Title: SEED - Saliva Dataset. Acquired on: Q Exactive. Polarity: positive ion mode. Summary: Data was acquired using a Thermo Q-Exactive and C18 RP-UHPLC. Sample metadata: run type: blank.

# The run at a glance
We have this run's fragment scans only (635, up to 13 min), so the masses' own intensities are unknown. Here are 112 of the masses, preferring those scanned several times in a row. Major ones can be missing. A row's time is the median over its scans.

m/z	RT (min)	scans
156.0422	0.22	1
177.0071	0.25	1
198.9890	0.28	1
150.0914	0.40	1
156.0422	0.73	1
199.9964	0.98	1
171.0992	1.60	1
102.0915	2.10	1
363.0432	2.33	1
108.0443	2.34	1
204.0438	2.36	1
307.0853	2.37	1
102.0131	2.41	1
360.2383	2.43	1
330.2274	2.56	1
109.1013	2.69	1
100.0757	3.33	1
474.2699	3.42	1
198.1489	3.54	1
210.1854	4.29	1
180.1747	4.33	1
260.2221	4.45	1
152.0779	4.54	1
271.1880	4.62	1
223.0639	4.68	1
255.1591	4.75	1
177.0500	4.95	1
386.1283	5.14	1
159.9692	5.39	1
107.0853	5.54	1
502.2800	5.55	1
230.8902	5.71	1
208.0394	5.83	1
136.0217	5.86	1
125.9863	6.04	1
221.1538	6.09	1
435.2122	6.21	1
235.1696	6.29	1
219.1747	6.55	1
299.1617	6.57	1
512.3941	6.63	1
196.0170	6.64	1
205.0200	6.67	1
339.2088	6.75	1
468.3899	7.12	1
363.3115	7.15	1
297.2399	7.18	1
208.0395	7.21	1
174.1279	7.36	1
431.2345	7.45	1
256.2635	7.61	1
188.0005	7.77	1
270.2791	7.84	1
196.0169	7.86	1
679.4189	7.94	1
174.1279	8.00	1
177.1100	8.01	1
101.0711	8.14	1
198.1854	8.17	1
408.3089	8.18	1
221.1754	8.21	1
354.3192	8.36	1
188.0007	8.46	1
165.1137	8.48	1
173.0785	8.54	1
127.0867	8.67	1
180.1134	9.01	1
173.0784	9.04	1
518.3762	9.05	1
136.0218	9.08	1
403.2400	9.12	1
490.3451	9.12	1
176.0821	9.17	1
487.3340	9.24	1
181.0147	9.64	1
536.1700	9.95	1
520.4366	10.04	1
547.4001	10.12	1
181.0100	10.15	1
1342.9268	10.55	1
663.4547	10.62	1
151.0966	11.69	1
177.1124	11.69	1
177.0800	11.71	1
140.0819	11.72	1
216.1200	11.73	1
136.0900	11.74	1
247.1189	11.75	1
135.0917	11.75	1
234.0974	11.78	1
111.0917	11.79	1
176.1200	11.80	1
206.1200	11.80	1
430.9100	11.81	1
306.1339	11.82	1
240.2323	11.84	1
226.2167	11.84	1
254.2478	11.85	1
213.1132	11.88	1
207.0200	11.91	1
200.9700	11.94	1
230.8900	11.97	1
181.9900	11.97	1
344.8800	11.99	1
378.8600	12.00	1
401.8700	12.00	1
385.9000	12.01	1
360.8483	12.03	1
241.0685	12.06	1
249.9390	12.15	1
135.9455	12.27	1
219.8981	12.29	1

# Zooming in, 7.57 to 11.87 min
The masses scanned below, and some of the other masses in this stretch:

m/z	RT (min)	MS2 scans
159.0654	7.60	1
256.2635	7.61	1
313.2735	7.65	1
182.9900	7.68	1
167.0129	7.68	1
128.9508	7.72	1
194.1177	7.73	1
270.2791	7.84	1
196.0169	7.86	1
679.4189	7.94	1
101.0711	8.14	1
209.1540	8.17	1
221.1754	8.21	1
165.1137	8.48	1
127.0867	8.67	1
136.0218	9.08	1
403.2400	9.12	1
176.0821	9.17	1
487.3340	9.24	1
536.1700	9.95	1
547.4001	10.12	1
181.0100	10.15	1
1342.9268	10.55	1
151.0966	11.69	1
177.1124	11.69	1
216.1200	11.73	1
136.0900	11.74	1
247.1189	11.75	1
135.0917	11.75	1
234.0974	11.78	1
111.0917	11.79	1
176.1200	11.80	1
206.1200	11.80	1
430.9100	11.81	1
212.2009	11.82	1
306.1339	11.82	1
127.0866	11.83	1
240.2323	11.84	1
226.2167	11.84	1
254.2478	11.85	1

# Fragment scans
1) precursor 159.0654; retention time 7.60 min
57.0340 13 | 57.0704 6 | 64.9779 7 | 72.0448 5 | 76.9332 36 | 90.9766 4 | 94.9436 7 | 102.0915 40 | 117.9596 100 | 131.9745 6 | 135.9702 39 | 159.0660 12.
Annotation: Reads as inorganic or metal-containing ion. A better scan would help confirm this.

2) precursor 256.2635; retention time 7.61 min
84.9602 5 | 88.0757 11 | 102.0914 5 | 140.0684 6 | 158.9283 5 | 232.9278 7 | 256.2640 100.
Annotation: Tentatively Palmitamide, CCCCCCCCCCCCCCCC(N)=O or a related isomer (C16H33NO, [M+H]+).

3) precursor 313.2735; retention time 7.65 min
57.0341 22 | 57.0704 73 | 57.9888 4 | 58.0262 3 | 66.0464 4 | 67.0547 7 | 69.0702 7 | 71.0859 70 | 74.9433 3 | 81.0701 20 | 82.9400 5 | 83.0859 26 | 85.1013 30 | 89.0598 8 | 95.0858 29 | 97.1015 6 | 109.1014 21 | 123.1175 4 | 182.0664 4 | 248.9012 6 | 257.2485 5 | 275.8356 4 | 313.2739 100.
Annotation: Likely the lipid MG 16:0 (C19H38O4, [M+H-H2O]+).
Peaks: m/z 57.0341 C3H5O+ | m/z 57.0704 C4H9+ | m/z 67.0547 C5H7+ | m/z 69.0702 C5H9+ | m/z 71.0859 C5H11+ | m/z 81.0701 C6H9+ | m/z 83.0859 C6H11+ | m/z 85.1013 C6H13+ | m/z 95.0858 C7H11+ | m/z 97.1015 C7H13+ | m/z 109.1014 C8H13+ | m/z 123.1175 C9H15+ (C10H22O3 lost) | m/z 257.2485 C16H33O2+ (C3H4O lost) | m/z 313.2739 C19H37O3+ precursor

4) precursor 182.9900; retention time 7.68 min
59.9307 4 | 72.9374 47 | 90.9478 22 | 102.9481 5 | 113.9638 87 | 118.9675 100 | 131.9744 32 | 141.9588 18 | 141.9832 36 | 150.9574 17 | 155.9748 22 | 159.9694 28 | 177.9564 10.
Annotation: Reads as inorganic or metal-containing ion.

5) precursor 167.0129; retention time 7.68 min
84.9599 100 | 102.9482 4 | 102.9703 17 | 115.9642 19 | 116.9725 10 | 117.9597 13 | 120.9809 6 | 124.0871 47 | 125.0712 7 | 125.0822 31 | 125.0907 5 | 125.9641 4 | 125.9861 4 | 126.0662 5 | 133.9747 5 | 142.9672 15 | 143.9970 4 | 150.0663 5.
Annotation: Reads as inorganic or metal-containing ion.

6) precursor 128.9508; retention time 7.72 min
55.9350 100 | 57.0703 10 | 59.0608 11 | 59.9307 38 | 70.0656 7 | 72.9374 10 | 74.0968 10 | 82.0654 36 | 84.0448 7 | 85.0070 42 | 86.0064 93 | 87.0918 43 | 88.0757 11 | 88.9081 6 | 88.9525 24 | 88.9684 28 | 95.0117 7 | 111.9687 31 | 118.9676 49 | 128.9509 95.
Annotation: Reads as inorganic or metal-containing ion. A better scan would help confirm this.

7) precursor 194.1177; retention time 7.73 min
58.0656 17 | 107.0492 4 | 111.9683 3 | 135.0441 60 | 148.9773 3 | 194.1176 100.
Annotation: Tentatively (4-carboxyphenyl)methyl-trimethylazanium, C[N+](C)(C)Cc1ccc(C(=O)O)cc1 (C11H16NO2, [M]+).
Possible structures for C11H16NO2 [M]+ (probability): (4-carboxyphenyl)methyl-trimethylazanium, C[N+](C)(C)Cc1ccc(C(=O)O)cc1, p=0.58 | (3-carboxyphenyl)methyl-trimethylazanium, C[N+](C)(C)Cc1cccc(C(=O)O)c1, p=0.06 | not listed, p=0.36
Peaks: m/z 58.0656 C3H8N+ (C8H8O2 lost) | m/z 107.0492 C7H7O+ (C4H9NO lost) | m/z 135.0441 C8H7O2+ (C3H9N lost) | m/z 194.1176 C11H16NO2+ precursor

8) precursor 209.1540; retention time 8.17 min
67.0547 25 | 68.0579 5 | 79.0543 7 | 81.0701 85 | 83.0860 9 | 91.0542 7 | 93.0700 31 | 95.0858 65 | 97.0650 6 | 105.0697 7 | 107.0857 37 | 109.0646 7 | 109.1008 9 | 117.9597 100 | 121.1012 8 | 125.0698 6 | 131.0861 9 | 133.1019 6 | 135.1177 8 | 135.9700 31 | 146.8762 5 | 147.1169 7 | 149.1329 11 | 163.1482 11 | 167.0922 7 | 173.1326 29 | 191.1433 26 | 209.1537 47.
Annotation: The ion is C13H21O2+.
Peaks: m/z 67.0547 C5H7+ (C8H14O2 lost) | m/z 79.0543 C6H7+ (C7H14O2 lost) | m/z 81.0701 C6H9+ (C7H12O2 lost) | m/z 83.0860 C6H11+ (C7H10O2 lost) | m/z 91.0542 C7H7+ (C6H14O2 lost) | m/z 93.0700 C7H9+ (C6H12O2 lost) | m/z 95.0858 C7H11+ (C6H10O2 lost) | m/z 97.0650 C6H9O+ (C7H12O lost) | m/z 105.0697 C8H9+ (C5H12O2 lost) | m/z 107.0857 C8H11+ (C5H10O2 lost) | m/z 109.0646 C7H9O+ (C6H12O lost) | m/z 109.1008 C8H13+ (C5H8O2 lost) | m/z 121.1012 C9H13+ (C4H8O2 lost) | m/z 131.0861 C10H11+ | m/z 133.1019 C10H13+ (C3H8O2 lost) | m/z 135.1177 C10H15+ (C3H6O2 lost) | m/z 147.1169 C11H15+ (C2H6O2 lost) | m/z 149.1329 C11H17+ (C2H4O2 lost) | m/z 163.1482 C12H19+ (CH2O2 lost) | m/z 173.1326 C13H17+ (2 H2O lost) | m/z 191.1433 C13H19O+ (H2O lost) | m/z 209.1537 C13H21O2+ precursor

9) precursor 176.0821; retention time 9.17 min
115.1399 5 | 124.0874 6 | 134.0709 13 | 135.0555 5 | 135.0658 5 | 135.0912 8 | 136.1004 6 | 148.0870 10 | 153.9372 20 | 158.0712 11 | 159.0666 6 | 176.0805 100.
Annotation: C9H10N3O+; most likely C9H9N3O as [M+H]+. No structure assigned.

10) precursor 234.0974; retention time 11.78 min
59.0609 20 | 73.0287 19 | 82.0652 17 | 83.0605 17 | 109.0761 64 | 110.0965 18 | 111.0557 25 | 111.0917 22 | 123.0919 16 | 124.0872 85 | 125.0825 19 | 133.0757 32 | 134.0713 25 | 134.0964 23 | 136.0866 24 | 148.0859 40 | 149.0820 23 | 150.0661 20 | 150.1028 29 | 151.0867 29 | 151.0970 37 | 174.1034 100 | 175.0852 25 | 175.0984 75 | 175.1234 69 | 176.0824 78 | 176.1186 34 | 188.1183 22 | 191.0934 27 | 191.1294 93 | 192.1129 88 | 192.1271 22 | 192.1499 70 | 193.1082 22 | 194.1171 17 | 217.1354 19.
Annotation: The ion is C9H16NO6+. A better scan would help confirm this.

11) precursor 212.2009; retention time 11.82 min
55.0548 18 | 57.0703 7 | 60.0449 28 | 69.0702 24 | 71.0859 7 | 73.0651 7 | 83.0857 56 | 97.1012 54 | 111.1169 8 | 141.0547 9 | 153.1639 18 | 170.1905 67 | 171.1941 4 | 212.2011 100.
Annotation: The ion is C13H26NO+.
Peaks: m/z 55.0548 C4H7+ (C9H19NO lost) | m/z 57.0703 C4H9+ (C9H17NO lost) | m/z 60.0449 C2H6NO+ (C11H20 lost) | m/z 69.0702 C5H9+ (C8H17NO lost) | m/z 71.0859 C5H11+ (C8H15NO lost) | m/z 73.0651 C4H9O+ (C9H17N lost) | m/z 83.0857 C6H11+ (C7H15NO lost) | m/z 97.1012 C7H13+ (C6H13NO lost) | m/z 111.1169 C8H15+ (C5H11NO lost) | m/z 153.1639 C11H21+ (C2H5NO lost) | m/z 170.1905 C11H24N+ (C2H2O lost) | m/z 212.2011 C13H26NO+ precursor

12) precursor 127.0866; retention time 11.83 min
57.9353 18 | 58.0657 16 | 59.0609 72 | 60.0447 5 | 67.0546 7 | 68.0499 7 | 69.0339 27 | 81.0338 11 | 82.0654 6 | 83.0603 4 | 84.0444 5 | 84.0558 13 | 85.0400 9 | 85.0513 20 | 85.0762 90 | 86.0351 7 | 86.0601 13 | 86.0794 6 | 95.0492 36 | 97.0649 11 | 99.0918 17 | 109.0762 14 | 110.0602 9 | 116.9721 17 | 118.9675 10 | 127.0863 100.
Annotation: C6H11N2O+; most likely C6H10N2O as [M+H]+. No structure assigned.
Possible structures for C6H10N2O [M+H]+ (probability): 2,4-dimethyl-4,5-dihydro-1H-pyrimidin-6-one, CC1=NC(C)CC(=O)N1, p=0.37 | 3,4-dimethyl-4,5-dihydro-1H-pyridazin-6-one, CC1=NNC(=O)CC1C, p=0.05 | not listed, p=0.58
Peaks: m/z 58.0657 C3H8N+ (C3H3NO lost) | m/z 59.0609 C2H7N2+ (C4H4O lost) | m/z 60.0447 C2H6NO+ (C4H5N lost) | m/z 67.0546 C5H7+ (CH4N2O lost) | m/z 68.0499 C4H6N+ (C2H5NO lost) | m/z 69.0339 C4H5O+ (C2H6N2 lost) | m/z 81.0338 C5H5O+ (CH6N2 lost) | m/z 82.0654 C5H8N+ (CH3NO lost) | m/z 83.0603 C4H7N2+ (C2H4O lost) | m/z 84.0444 C4H6NO+ (C2H5N lost) | m/z 85.0400 C3H5N2O+ (C3H6 lost) | m/z 85.0762 C4H9N2+ (C2H2O lost) | m/z 86.0601 C4H8NO+ (C2H3N lost) | m/z 99.0918 C5H11N2+ (CO lost) | m/z 109.0762 C6H9N2+ (H2O lost) | m/z 110.0602 C6H8NO+ (NH3 lost) | m/z 127.0863 C6H11N2O+ precursor

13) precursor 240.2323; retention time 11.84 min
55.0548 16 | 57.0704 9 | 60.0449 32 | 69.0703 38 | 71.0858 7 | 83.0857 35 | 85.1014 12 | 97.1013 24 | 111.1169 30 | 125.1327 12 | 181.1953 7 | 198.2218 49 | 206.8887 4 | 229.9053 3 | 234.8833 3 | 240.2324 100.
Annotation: The ion is C15H30NO+.
Peaks: m/z 55.0548 C4H7+ (C11H23NO lost) | m/z 57.0704 C4H9+ (C11H21NO lost) | m/z 60.0449 C2H6NO+ (C13H24 lost) | m/z 69.0703 C5H9+ (C10H21NO lost) | m/z 71.0858 C5H11+ (C10H19NO lost) | m/z 83.0857 C6H11+ (C9H19NO lost) | m/z 85.1014 C6H13+ (C9H17NO lost) | m/z 97.1013 C7H13+ (C8H17NO lost) | m/z 111.1169 C8H15+ (C7H15NO lost) | m/z 125.1327 C9H17+ (C6H13NO lost) | m/z 181.1953 C13H25+ (C2H5NO lost) | m/z 198.2218 C13H28N+ (C2H2O lost) | m/z 240.2324 C15H30NO+ precursor

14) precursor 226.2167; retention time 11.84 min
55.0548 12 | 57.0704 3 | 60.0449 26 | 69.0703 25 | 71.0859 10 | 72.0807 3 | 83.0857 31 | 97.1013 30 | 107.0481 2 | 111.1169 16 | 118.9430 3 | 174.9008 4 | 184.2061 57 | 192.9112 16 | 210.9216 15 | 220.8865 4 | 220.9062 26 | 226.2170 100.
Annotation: The ion is C14H28NO+.
Peaks: m/z 55.0548 C4H7+ (C10H21NO lost) | m/z 57.0704 C4H9+ (C10H19NO lost) | m/z 60.0449 C2H6NO+ (C12H22 lost) | m/z 69.0703 C5H9+ (C9H19NO lost) | m/z 71.0859 C5H11+ (C9H17NO lost) | m/z 72.0807 C4H10N+ (C10H18O lost) | m/z 83.0857 C6H11+ (C8H17NO lost) | m/z 97.1013 C7H13+ (C7H15NO lost) | m/z 111.1169 C8H15+ (C6H13NO lost) | m/z 184.2061 C12H26N+ (C2H2O lost) | m/z 226.2170 C14H28NO+ precursor

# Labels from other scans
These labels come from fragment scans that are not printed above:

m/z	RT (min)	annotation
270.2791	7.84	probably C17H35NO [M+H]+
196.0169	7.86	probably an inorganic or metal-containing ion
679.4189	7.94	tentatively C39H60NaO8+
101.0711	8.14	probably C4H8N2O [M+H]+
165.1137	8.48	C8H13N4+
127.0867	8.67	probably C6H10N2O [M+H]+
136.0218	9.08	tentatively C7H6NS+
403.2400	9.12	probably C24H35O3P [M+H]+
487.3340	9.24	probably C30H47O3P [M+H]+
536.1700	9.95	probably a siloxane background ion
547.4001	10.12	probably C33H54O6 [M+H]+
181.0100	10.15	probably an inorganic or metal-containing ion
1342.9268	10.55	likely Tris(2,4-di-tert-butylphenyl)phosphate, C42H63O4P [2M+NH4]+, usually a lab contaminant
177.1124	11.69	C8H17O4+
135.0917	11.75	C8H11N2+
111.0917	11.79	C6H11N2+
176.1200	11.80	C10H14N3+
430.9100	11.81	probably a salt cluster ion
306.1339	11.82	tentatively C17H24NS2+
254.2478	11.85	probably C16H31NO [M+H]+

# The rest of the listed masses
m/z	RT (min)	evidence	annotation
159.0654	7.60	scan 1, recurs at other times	probably an inorganic or metal-containing ion (perhaps background, or a peak's tail)
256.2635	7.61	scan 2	tentatively Palmitamide or an isomer, C16H33NO [M+H]+, usually a lab contaminant
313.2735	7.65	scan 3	likely MG 16:0, C19H38O4 [M+H-H2O]+
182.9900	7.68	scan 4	probably an inorganic or metal-containing ion
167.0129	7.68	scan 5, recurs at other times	probably an inorganic or metal-containing ion (perhaps background, or a peak's tail)
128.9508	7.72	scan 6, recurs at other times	probably an inorganic or metal-containing ion (perhaps background, or a peak's tail)
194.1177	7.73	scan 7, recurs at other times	tentatively (4-carboxyphenyl)methyl-trimethylazanium, C11H16NO2 [M]+, usually a lab contaminant (perhaps background, or a peak's tail)
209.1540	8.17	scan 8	C13H21O2+
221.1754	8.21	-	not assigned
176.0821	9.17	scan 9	probably C9H9N3O [M+H]+
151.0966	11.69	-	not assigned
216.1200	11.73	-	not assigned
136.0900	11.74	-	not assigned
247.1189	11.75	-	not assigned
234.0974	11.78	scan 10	probably C9H16NO6+
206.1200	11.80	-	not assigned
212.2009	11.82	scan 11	C13H26NO+
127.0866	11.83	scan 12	probably C6H10N2O [M+H]+
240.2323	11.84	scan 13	C15H30NO+
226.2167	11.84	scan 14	C14H28NO+